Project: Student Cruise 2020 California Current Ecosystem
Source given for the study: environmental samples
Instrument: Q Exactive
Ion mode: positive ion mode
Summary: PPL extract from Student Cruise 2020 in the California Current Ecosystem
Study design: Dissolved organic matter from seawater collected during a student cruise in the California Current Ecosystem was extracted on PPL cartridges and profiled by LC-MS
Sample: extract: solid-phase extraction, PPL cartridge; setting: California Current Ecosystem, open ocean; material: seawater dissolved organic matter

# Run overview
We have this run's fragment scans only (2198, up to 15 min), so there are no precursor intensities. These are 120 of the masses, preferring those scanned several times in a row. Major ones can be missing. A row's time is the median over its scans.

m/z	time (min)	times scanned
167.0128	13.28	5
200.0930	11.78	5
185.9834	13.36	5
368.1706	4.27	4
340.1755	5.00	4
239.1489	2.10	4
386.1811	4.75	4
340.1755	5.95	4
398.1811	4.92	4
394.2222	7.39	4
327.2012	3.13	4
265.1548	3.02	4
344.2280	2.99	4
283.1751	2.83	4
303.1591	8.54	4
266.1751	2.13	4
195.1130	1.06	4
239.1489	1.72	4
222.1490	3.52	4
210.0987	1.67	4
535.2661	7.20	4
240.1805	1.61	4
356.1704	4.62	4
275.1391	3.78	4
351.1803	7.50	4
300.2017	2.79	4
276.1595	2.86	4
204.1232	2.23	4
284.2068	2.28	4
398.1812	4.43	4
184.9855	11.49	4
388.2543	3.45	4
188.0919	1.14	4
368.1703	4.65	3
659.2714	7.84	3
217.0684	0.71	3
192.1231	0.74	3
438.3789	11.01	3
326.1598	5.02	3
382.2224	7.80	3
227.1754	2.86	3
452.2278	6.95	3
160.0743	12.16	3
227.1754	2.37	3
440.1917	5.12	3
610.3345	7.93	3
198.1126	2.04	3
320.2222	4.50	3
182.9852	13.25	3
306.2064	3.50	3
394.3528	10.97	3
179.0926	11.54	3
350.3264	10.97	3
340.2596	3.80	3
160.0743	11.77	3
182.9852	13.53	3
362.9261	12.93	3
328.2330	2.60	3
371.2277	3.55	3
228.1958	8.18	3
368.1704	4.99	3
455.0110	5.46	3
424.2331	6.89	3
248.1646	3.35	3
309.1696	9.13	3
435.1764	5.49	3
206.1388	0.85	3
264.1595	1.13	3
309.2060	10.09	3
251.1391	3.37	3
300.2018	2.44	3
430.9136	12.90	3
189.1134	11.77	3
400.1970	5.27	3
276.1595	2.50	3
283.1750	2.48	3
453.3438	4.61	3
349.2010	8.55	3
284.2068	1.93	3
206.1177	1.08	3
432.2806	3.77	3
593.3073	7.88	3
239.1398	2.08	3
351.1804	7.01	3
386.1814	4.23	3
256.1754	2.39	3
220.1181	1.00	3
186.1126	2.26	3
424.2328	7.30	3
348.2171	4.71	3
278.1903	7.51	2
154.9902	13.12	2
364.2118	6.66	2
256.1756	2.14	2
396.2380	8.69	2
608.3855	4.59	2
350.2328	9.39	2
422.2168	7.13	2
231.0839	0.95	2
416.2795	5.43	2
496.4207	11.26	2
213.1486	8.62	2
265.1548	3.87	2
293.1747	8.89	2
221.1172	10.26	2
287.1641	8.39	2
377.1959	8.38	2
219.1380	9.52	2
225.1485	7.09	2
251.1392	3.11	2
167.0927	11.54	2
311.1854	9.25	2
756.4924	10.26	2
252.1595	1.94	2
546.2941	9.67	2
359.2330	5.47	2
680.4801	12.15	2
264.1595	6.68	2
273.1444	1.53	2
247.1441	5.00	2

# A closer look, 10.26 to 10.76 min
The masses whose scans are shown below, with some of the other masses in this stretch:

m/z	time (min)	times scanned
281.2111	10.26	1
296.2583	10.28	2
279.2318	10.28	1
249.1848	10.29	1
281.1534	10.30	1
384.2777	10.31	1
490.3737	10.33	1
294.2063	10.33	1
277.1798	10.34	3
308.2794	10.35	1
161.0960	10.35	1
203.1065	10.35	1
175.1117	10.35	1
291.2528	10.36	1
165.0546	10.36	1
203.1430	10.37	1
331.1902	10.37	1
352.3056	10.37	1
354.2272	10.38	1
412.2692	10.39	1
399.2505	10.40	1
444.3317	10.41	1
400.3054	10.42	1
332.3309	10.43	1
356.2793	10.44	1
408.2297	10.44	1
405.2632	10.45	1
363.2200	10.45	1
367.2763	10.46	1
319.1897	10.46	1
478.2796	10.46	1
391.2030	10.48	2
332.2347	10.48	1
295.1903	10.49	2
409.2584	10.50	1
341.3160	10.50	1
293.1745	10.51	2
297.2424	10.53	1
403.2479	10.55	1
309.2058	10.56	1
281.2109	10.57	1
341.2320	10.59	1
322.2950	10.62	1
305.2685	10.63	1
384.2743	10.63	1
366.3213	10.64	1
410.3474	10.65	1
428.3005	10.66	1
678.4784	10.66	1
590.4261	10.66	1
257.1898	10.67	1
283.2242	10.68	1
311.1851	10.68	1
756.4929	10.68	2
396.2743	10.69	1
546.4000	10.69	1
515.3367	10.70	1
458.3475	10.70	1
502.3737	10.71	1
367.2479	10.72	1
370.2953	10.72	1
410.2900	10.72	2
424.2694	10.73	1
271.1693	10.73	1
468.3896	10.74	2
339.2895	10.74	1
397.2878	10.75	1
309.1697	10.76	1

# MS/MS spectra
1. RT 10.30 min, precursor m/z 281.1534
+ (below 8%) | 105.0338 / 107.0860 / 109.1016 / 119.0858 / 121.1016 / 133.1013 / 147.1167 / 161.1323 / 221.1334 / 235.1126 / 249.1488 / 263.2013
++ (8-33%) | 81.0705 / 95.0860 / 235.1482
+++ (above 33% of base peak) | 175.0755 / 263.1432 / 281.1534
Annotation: C19H21O2+; most likely C19H20O2 as [M+H]+. No structure assigned. Estimated probability 0.85.
Peaks: 81.0705 C6H9+; 95.0860 C7H11+; 105.0338 C7H5O+; 107.0860 C8H11+; 109.1016 C8H13+; 119.0858 C9H11+; 147.1167 C11H15+; 161.1323 C12H17+; 175.0755 C11H11O2+; 221.1334 C17H17+ (loss of C2H4O2); 235.1126 C17H15O+ (loss of C2H6O); 235.1482 C18H19+ (loss of CH2O2); 263.1432 C19H19O+ (loss of H2O); 281.1534 C19H21O2+ (precursor)

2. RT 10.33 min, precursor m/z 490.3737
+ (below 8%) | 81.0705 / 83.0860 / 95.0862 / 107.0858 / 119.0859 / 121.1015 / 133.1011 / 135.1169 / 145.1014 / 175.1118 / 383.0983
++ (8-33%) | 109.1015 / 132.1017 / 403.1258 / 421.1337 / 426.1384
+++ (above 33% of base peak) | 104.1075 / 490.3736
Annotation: [M+H]+ of C26H51NO7; a weak lead is LDGCC 16:0, CCCCCCCCCCCCCCCC(=O)OCC(O)COC(OCC[N+](C)(C)C)C(=O)[O-] or something close to it. A better scan would help confirm this. Estimated probability 0.62.
Peaks: 81.0705 C6H9+; 83.0860 C6H11+; 95.0862 C7H11+; 104.1075 C5H14NO+; 107.0858 C8H11+; 109.1015 C8H13+; 119.0859 C9H11+; 132.1017 C6H14NO2+; 135.1169 C10H15+; 175.1118 C12H15O+; 490.3736 C26H52NO7+ (precursor)

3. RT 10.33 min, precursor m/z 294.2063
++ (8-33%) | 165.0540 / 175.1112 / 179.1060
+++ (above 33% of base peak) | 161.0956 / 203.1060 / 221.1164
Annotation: Ion formula C17H28NO3+; adduct and structure open. A better scan would help confirm this.

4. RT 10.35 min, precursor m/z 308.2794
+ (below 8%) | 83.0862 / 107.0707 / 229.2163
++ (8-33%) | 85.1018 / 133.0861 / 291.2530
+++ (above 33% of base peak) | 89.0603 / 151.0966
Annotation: [M+NH4]+ of C16H34O4; a weak lead is 2-[2-(2-decoxyethoxy)ethoxy]ethanol, CCCCCCCCCCOCCOCCOCCO or something close to it. Estimated probability 0.56.
Peaks: 85.1018 C6H13+; 107.0707 C4H11O3+; 151.0966 C6H15O4+; 291.2530 C16H35O4+ (loss of NH3)

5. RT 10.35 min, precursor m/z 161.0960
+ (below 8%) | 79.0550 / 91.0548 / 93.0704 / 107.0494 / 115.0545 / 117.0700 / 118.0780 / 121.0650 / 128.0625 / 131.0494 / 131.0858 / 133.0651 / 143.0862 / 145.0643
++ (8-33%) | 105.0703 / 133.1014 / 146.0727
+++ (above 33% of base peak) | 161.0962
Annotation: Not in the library, but it fragments like 4-Phenyl-3-buten-2-one (CC(=O)C=Cc1ccccc1) offset by +14.0157 = +CH2. Formula C11H12O, [M+H]+. Likely change: one more CH2 (methylated form or homolog). The scaffold is a hypothesis.
Peaks: 79.0550 C6H7+ (loss of C5H6O); 91.0548 C7H7+ (loss of C4H6O); 93.0704 C7H9+ (loss of C4H4O); 105.0703 C8H9+ (loss of C3H4O); 107.0494 C7H7O+ (loss of C4H6); 115.0545 C9H7+ (loss of C2H6O); 117.0700 C9H9+ (loss of C2H4O); 121.0650 C8H9O+ (loss of C3H4); 131.0494 C9H7O+ (loss of C2H6); 131.0858 C10H11+ (loss of CH2O); 143.0862 C11H11+ (loss of H2O); 145.0643 C10H9O+ (loss of CH4); 146.0727 C10H10O+•; 161.0962 C11H13O+ (precursor)

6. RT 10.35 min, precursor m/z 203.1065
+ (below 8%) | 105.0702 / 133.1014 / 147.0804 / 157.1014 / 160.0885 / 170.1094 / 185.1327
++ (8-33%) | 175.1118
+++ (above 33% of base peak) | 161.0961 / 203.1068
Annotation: Ion formula C13H15O2+; adduct and structure open. Estimated probability 1.00.
Peaks: 161.0961 C11H13O+ (loss of C2H2O); 175.1118 C12H15O+ (loss of CO); 203.1068 C13H15O2+ (precursor)

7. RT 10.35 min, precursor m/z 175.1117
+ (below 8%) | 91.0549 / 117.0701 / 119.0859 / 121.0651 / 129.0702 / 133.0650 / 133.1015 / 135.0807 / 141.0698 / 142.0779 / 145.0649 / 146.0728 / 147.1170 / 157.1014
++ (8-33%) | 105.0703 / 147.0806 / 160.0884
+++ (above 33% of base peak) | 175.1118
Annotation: Ion formula C12H15O+; adduct and structure open. Estimated probability 1.00.
Peaks: 91.0549 C7H7+ (loss of C5H8O); 105.0703 C8H9+ (loss of C4H6O); 117.0701 C9H9+ (loss of C3H6O); 119.0859 C9H11+ (loss of C3H4O); 121.0651 C8H9O+ (loss of C4H6); 129.0702 C10H9+ (loss of C2H6O); 133.0650 C9H9O+ (loss of C3H6); 135.0807 C9H11O+ (loss of C3H4); 141.0698 C11H9+; 142.0779 C11H10+•; 145.0649 C10H9O+ (loss of C2H6); 146.0728 C10H10O+•; 147.0806 C10H11O+ (loss of C2H4); 147.1170 C11H15+ (loss of CO); 157.1014 C12H13+ (loss of H2O); 160.0884 C11H12O+•; 175.1118 C12H15O+ (precursor)

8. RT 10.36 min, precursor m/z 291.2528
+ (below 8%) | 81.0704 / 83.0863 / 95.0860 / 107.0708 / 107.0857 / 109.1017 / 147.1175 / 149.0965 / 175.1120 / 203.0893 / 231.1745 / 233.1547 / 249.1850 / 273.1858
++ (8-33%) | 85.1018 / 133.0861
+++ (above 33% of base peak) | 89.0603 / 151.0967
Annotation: Appears at about the same time as scan 4, and together they fit one molecule, C16H34O4, as [M+NH4]+ there and [M+H]+ here. That would make the ion C16H35O4+.
Peaks: 85.1018 C6H13+; 95.0860 C7H11+; 107.0708 C4H11O3+; 151.0967 C6H15O4+

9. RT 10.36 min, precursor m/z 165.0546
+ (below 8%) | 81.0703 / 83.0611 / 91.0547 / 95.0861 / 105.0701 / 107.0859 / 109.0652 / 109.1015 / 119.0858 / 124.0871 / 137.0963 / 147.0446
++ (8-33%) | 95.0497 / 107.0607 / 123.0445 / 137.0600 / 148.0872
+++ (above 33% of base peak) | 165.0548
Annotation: Ion formula C9H9O3+; adduct and structure open. Estimated probability 1.00.
Peaks: 81.0703 C6H9+ (loss of C3O3); 91.0547 C7H7+ (loss of C2H2O3); 95.0497 C6H7O+ (loss of C3H2O2); 109.0652 C7H9O+ (loss of C2O2); 123.0445 C7H7O2+ (loss of C2H2O); 137.0600 C8H9O2+ (loss of CO); 147.0446 C9H7O2+ (loss of H2O); 165.0548 C9H9O3+ (precursor)

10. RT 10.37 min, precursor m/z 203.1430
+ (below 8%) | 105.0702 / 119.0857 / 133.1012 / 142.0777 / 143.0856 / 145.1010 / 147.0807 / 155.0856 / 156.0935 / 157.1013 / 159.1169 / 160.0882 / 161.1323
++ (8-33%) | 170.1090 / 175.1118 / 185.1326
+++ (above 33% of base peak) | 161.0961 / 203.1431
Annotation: Ion formula C14H19O+; adduct and structure open. Estimated probability 1.00.
Peaks: 105.0702 C8H9+ (loss of C6H10O); 119.0857 C9H11+ (loss of C5H8O); 157.1013 C12H13+ (loss of C2H6O); 161.0961 C11H13O+ (loss of C3H6); 161.1323 C12H17+ (loss of C2H2O); 170.1090 C13H14+•; 175.1118 C12H15O+ (loss of C2H4); 185.1326 C14H17+ (loss of H2O); 203.1431 C14H19O+ (precursor)

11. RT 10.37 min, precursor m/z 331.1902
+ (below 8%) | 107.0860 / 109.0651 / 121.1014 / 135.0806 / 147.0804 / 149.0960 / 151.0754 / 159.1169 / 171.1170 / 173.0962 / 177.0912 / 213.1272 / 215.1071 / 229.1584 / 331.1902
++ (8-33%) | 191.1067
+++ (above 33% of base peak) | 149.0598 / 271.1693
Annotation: C20H27O4+; most likely C20H26O4 as [M+H]+. No structure assigned. Estimated probability 0.83.
Peaks: 149.0598 C9H9O2+; 149.0960 C10H13O+; 177.0912 C11H13O2+; 191.1067 C12H15O2+; 271.1693 C18H23O2+ (loss of C2H4O2); 331.1902 C20H27O4+ (precursor)

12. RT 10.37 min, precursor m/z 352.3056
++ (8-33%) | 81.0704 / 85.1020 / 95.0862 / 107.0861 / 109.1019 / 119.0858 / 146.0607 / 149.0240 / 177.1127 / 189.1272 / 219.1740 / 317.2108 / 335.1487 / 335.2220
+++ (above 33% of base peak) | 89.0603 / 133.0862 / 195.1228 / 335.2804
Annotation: C18H42NO5+; most likely C18H38O5 as [M+NH4]+. No structure assigned. Estimated probability 0.95.
Peaks: 81.0704 C6H9+; 85.1020 C6H13+; 95.0862 C7H11+; 107.0861 C8H11+; 109.1019 C8H13+; 119.0858 C9H11+; 195.1228 C8H19O5+; 335.2804 C18H39O5+ (loss of NH3)
Structure candidates for C18H38O5 [M+NH4]+, most likely first: 2-[2-[2-(2-decoxyethoxy)ethoxy]ethoxy]ethanol, CCCCCCCCCCOCCOCCOCCOCCO, p=19%; not listed, p=81%

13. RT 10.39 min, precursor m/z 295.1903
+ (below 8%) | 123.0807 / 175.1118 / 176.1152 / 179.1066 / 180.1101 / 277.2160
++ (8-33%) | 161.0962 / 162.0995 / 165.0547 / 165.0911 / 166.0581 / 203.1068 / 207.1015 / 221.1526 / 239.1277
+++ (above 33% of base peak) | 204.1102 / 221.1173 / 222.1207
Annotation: C17H27O4+; most likely C17H26O4 as [M+H]+. No structure assigned. Much of the strong signal is not assigned to this ion.

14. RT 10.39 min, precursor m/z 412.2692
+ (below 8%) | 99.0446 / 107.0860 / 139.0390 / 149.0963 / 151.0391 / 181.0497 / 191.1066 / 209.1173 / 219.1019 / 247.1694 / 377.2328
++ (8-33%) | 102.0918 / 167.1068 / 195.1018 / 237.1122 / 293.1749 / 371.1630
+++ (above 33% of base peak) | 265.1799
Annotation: C22H38NO6+; most likely C22H34O6 as [M+NH4]+. No structure assigned. Estimated probability 0.94.
Peaks: 99.0446 C5H7O2+; 107.0860 C8H11+; 151.0391 C8H7O3+; 167.1068 C10H15O2+; 195.1018 C11H15O3+; 209.1173 C12H17O3+; 237.1122 C13H17O4+; 265.1799 C16H25O3+; 293.1749 C17H25O4+; 377.2328 C22H33O5+ (loss of H2O + NH3)

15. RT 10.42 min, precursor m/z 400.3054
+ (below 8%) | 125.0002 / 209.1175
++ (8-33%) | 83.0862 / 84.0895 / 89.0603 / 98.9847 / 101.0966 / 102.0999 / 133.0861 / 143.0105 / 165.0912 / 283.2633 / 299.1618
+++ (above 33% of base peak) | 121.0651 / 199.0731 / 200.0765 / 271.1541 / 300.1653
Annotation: C22H42NO5+; most likely C22H38O5 as [M+NH4]+. No structure assigned. Much of the strong signal is not assigned to this ion.

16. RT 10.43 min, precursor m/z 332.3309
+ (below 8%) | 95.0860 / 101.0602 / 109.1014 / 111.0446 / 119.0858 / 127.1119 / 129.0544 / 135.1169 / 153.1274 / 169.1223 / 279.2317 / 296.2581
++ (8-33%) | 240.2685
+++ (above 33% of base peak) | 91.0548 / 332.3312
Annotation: Benzyl-dimethyl-tetradecylammonium, CCCCCCCCCCCCCC[N+](C)(C)Cc1ccccc1 or a close isomer (C23H42N, [M]+). Estimated probability 0.93.
Peaks: 91.0548 C7H7+; 109.1014 C8H13+; 135.1169 C10H15+; 240.2685 C16H34N+ (loss of C7H8); 332.3312 C23H42N+ (precursor)

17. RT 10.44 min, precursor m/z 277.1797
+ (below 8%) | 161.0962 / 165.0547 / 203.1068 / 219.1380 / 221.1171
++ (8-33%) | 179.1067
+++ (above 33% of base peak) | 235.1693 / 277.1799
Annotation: Ion formula C17H25O3+; adduct and structure open. Estimated probability 0.99.
Peaks: 161.0962 C11H13O+; 179.1067 C11H15O2+ (loss of C6H10O); 221.1171 C13H17O3+ (loss of C4H8); 235.1693 C15H23O2+ (loss of C2H2O); 277.1799 C17H25O3+ (precursor)

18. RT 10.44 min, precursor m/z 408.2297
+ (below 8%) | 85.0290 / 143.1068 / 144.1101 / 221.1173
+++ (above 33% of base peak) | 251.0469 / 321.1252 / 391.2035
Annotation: C22H35NO4P+; most likely C22H31O4P as [M+NH4]+. No structure assigned. Estimated probability 0.94.
Peaks: 251.0469 C12H12O4P+; 321.1252 C17H22O4P+ (loss of C5H13N); 391.2035 C22H32O4P+ (loss of NH3)

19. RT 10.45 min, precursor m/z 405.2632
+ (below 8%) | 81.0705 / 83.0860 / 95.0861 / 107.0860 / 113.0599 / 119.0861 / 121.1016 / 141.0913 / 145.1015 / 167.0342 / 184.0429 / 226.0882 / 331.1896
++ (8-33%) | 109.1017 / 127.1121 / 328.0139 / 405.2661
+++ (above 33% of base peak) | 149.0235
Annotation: C24H37O5+; most likely C24H36O5 as [M+H]+. No structure assigned. Estimated probability 0.92.
Peaks: 81.0705 C6H9+; 83.0860 C6H11+; 95.0861 C7H11+; 107.0860 C8H11+; 109.1017 C8H13+; 113.0599 C6H9O2+; 119.0861 C9H11+; 127.1121 C8H15O+; 141.0913 C8H13O2+; 149.0235 C8H5O3+; 167.0342 C8H7O4+; 405.2661 C24H37O5+ (precursor)
Structure candidates for C24H36O5 [M+H]+, most likely first: 2-O-octanoyl 1-O-octyl benzene-1,2-dicarboxylate, CCCCCCCCOC(=O)c1ccccc1C(=O)OC(=O)CCCCCCC, p=7%; CCCCC(CC)COC(=O)c1ccccc1C(=O)OCC(CC)CCC(C)=O (in silico), p=5%; CCCCCCCCOC(=O)c1ccccc1C(=O)OCCCCCCCC=O (in silico), p=3%; not listed, p=85%

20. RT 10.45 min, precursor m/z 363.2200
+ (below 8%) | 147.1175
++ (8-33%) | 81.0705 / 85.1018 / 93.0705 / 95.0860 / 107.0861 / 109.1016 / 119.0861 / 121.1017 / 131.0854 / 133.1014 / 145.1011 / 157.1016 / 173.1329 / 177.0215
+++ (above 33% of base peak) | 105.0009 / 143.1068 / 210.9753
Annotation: C18H35O5S+; most likely C18H34O5S as [M+H]+. No structure assigned. A better scan would help confirm this. Estimated probability 0.90.
Peaks: 81.0705 C6H9+; 85.1018 C6H13+; 93.0705 C7H9+; 95.0860 C7H11+; 105.0009 C3H5O2S+; 107.0861 C8H11+; 109.1016 C8H13+; 119.0861 C9H11+; 131.0854 C10H11+; 143.1068 C8H15O2+; 147.1175 C11H15+; 157.1016 C12H13+; 173.1329 C13H17+; 177.0215 C6H9O4S+
Structure candidates for C18H34O5S [M+H]+, most likely first: CCCCCCCCCCCCOC(=O)CCS(=O)CCC(=O)O (in silico), p=11%; not listed, p=89%

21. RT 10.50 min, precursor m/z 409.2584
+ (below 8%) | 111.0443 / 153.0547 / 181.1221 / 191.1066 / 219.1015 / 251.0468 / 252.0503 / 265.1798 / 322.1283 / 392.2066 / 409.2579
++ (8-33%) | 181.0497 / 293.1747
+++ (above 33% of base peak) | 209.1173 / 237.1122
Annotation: C23H37O6+; most likely C23H36O6 as [M+H]+. No structure assigned. Estimated probability 0.85.
Peaks: 153.0547 C8H9O3+; 181.0497 C9H9O4+; 191.1066 C12H15O2+; 209.1173 C12H17O3+; 219.1015 C13H15O3+; 237.1122 C13H17O4+; 293.1747 C17H25O4+; 409.2579 C23H37O6+ (precursor)

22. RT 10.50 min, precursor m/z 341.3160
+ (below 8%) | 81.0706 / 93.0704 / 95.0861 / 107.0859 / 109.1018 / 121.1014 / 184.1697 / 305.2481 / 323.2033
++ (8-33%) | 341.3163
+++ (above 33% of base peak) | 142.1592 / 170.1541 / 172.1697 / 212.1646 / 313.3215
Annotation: C20H41N2O2+; most likely C20H40N2O2 as [M+H]+. No structure assigned. Estimated probability 0.99.
Peaks: 142.1592 C9H20N+; 170.1541 C10H20NO+; 172.1697 C10H22NO+; 212.1646 C12H22NO2+; 313.3215 C19H41N2O+ (loss of CO); 341.3163 C20H41N2O2+ (precursor)

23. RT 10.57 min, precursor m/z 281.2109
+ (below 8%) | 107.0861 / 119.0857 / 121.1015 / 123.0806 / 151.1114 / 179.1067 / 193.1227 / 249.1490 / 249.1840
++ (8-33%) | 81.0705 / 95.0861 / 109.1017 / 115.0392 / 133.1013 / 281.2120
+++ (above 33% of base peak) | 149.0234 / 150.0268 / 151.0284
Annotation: Tentative composition C17H29O3+. Much of the strong signal is not assigned to this ion.

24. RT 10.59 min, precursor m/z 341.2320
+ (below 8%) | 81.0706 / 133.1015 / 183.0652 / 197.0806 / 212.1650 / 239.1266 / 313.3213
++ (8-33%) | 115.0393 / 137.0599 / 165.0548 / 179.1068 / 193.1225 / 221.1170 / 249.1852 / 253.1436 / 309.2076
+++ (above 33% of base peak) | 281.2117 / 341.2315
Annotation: C19H33O5+; most likely C19H32O5 as [M+H]+. No structure assigned. Estimated probability 0.89.
Peaks: 81.0706 C6H9+; 115.0393 C5H7O3+; 137.0599 C8H9O2+; 165.0548 C9H9O3+; 179.1068 C11H15O2+; 183.0652 C9H11O4+; 193.1225 C12H17O2+; 197.0806 C10H13O4+; 249.1852 C16H25O2+ (loss of C3H8O3); 253.1436 C14H21O4+ (loss of C5H12O); 281.2117 C17H29O3+ (loss of C2H4O2); 309.2076 C18H29O4+ (loss of CH4O); 341.2315 C19H33O5+ (precursor)

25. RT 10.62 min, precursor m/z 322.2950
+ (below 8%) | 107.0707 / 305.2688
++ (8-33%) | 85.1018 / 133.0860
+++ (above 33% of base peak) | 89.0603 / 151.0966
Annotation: [M+NH4]+ of C17H36O4; a weak lead is 2-[2-(2-undecoxyethoxy)ethoxy]ethanol, CCCCCCCCCCCOCCOCCOCCO or something close to it. Estimated probability 0.69.
Peaks: 85.1018 C6H13+; 107.0707 C4H11O3+; 151.0966 C6H15O4+; 305.2688 C17H37O4+ (loss of NH3)

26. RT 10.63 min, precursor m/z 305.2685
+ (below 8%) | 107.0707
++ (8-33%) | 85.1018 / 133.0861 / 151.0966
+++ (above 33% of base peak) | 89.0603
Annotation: Appears at about the same time as scan 25, and together they fit one molecule, C17H36O4, as [M+NH4]+ there and [M+H]+ here. [M+H]+ of C17H36O4; probably 2-[2-(2-undecoxyethoxy)ethoxy]ethanol, CCCCCCCCCCCOCCOCCOCCO or a near isomer. Estimated probability 0.71.
Peaks: 85.1018 C6H13+; 107.0707 C4H11O3+; 151.0966 C6H15O4+

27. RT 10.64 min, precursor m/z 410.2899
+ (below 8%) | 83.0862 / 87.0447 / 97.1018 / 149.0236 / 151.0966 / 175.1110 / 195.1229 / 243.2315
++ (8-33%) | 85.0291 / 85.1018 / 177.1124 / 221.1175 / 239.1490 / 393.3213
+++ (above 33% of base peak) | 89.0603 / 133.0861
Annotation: C23H40NO5+; most likely C23H36O5 as [M+NH4]+. No structure assigned. Estimated probability 0.82.
Peaks: 85.0291 C4H5O2+; 85.1018 C6H13+; 151.0966 C6H15O4+; 221.1175 C13H17O3+

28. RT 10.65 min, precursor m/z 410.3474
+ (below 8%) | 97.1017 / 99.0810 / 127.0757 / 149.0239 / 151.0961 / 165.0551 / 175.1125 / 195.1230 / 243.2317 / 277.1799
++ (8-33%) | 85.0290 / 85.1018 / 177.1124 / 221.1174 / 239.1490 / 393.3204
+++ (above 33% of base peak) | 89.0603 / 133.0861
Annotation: [M+NH4]+ of C21H44O6; a weak lead is 2-[2-[2-[2-(2-undecoxyethoxy)ethoxy]ethoxy]ethoxy]ethanol, CCCCCCCCCCCOCCOCCOCCOCCOCCO or something close to it. Estimated probability 0.64.
Peaks: 85.0290 C4H5O2+; 85.1018 C6H13+; 151.0961 C6H15O4+; 239.1490 C10H23O6+

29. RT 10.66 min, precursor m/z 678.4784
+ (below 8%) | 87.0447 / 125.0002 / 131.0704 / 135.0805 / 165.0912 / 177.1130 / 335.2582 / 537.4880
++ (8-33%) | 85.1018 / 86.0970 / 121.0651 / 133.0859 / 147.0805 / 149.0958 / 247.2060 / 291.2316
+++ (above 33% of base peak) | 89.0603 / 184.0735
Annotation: Low-mass fragments fit 147.0805 C10H11O+, 135.0805 C9H11O+, 121.0651 C8H9O+, 89.0603 C4H9O2+, 87.0447 C4H7O2+, 86.0970 C5H12N+, 85.1018 C6H13+. Commonly read as 89.0603 (polyethylene glycol unit), though other structures fit. No confident formula. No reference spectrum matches.

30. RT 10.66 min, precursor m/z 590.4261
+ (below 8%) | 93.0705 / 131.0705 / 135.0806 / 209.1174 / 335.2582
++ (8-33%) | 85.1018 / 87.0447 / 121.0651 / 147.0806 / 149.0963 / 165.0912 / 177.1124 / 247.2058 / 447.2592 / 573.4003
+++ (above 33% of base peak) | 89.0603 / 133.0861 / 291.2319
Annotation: [M+NH4]+ of C31H56O9; a weak lead is CCCCCCCCCc1ccc(OCCOCCOCCOCCOCCOCCOCCOCCO)cc1 or something close to it. Estimated probability 0.52.
Peaks: 85.1018 C6H13+; 87.0447 C4H7O2+; 93.0705 C7H9+; 121.0651 C8H9O+; 131.0705 C6H11O3+; 135.0806 C9H11O+; 147.0806 C10H11O+; 149.0963 C10H13O+; 165.0912 C10H13O2+; 209.1174 C12H17O3+; 247.2058 C17H27O+; 291.2319 C19H31O2+; 447.2592 C22H39O9+; 573.4003 C31H57O9+ (loss of NH3)
Structure candidates for C31H56O9 [M+NH4]+, most likely first: CCCCCCCCCc1ccc(OCCOCCOCCOCCOCCOCCOCCOCCO)cc1, p=30%; CCCCCCC(C)(C)c1ccc(OCCOCCOCCOCCOCCOCCOCCOCCO)cc1, p=20%; not listed, p=50%

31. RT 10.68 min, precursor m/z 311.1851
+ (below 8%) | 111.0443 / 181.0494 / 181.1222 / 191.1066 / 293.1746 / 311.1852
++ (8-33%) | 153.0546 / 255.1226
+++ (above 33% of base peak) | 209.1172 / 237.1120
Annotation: Tentative composition C17H27O5+. Estimated probability 0.83.
Peaks: 111.0443 C6H7O2+; 153.0546 C8H9O3+; 181.0494 C9H9O4+; 191.1066 C12H15O2+; 209.1172 C12H17O3+; 237.1120 C13H17O4+ (loss of C4H10O); 255.1226 C13H19O5+ (loss of C4H8); 311.1852 C17H27O5+ (precursor)

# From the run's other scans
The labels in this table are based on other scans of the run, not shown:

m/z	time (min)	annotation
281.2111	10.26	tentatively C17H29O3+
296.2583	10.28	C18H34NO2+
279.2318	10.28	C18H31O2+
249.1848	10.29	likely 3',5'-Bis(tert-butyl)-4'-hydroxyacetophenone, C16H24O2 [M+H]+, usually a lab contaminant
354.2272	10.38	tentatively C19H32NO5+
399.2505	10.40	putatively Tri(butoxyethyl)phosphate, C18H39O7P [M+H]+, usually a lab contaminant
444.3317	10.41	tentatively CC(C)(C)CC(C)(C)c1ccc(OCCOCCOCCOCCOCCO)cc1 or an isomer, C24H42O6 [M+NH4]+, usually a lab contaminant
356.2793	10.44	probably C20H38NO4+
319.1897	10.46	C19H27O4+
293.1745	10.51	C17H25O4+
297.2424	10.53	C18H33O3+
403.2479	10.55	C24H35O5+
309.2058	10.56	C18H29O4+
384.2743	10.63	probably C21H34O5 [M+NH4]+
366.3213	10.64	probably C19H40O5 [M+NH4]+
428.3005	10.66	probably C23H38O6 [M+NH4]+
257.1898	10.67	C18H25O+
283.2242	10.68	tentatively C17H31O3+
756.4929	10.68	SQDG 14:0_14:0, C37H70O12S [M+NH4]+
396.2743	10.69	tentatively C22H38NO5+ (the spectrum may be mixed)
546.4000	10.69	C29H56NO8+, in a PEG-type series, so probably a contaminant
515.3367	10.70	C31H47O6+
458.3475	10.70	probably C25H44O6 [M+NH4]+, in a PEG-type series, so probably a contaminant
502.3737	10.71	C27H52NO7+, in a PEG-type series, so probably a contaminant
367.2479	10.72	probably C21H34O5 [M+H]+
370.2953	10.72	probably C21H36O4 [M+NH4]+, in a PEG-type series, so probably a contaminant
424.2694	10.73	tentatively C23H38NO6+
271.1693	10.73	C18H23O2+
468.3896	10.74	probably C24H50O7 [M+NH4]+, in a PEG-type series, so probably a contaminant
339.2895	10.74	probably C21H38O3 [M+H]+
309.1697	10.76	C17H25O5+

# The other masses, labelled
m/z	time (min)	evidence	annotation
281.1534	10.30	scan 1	probably C19H20O2 [M+H]+
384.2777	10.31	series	probably a PEG-type polymer or detergent, one of a series with steps of C2H4O
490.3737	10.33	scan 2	tentatively LDGCC 16:0 or an isomer, C26H51NO7 [M+H]+
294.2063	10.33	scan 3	probably C17H28NO3+
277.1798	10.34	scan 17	C17H25O3+
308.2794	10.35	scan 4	tentatively 2-[2-(2-decoxyethoxy)ethoxy]ethanol or an isomer, C16H34O4 [M+NH4]+, usually a lab contaminant
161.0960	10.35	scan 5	probably C11H12O [M+H]+
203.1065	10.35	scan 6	C13H15O2+
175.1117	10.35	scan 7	C12H15O+
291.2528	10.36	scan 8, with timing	probably [M+H]+ of the molecule that gives 308.2794 (tentatively 2-[2-(2-decoxyethoxy)ethoxy]ethanol or an isomer), usually a lab contaminant
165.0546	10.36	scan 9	C9H9O3+
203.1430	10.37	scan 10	C14H19O+
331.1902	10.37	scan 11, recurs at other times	probably C20H26O4 [M+H]+ (perhaps background, or a peak's tail)
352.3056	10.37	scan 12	probably C18H38O5 [M+NH4]+
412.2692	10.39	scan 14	probably C22H34O6 [M+NH4]+
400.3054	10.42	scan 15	probably C22H38O5 [M+NH4]+ (the spectrum may be mixed)
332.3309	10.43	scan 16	Benzyl-dimethyl-tetradecylammonium or an isomer, C23H42N [M]+, usually a lab contaminant
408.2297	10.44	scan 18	probably C22H31O4P [M+NH4]+
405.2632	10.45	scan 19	probably C24H36O5 [M+H]+
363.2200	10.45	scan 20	probably C18H34O5S [M+H]+
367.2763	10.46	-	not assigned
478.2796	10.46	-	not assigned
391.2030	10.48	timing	probably [M+H]+ of the molecule that gives 408.2297 (C22H31O4P)
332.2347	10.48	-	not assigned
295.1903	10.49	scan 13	probably C17H26O4 [M+H]+ (the spectrum may be mixed)
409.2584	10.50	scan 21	probably C23H36O6 [M+H]+
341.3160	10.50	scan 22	probably C20H40N2O2 [M+H]+
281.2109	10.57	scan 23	tentatively C17H29O3+ (the spectrum may be mixed)
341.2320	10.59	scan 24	probably C19H32O5 [M+H]+
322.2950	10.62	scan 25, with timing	probably [M+NH4]+ of the molecule that gives 305.2685 (likely 2-[2-(2-undecoxyethoxy)ethoxy]ethanol or an isomer), usually a lab contaminant
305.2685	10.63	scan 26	likely 2-[2-(2-undecoxyethoxy)ethoxy]ethanol or an isomer, C17H36O4 [M+H]+, usually a lab contaminant
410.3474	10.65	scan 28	tentatively 2-[2-[2-[2-(2-undecoxyethoxy)ethoxy]ethoxy]ethoxy]ethanol or an isomer, C21H44O6 [M+NH4]+, usually a lab contaminant
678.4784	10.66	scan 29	not assigned
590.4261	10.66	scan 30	tentatively CCCCCCCCCc1ccc(OCCOCCOCCOCCOCCOCCOCCOCCO)cc1 or an isomer, C31H56O9 [M+NH4]+, usually a lab contaminant
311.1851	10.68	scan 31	tentatively C17H27O5+
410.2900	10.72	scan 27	probably C23H36O5 [M+NH4]+
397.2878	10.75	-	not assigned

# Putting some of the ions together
- At 10.35 min, 2 masses probably come from one molecule, tentatively 2-[2-(2-decoxyethoxy)ethoxy]ethanol or an isomer (C16H34O4), usually a lab contaminant: 308.2794 [M+NH4]+ and 291.2528 [M+H]+.
- At 10.44 min, 2 masses probably come from one molecule, C22H31O4P: 408.2297 [M+NH4]+ and 391.2030 [M+H]+.
- At 10.63 min, 2 masses probably come from one molecule, likely 2-[2-(2-undecoxyethoxy)ethoxy]ethanol or an isomer (C17H36O4), usually a lab contaminant: 305.2685 [M+H]+ and 322.2950 [M+NH4]+.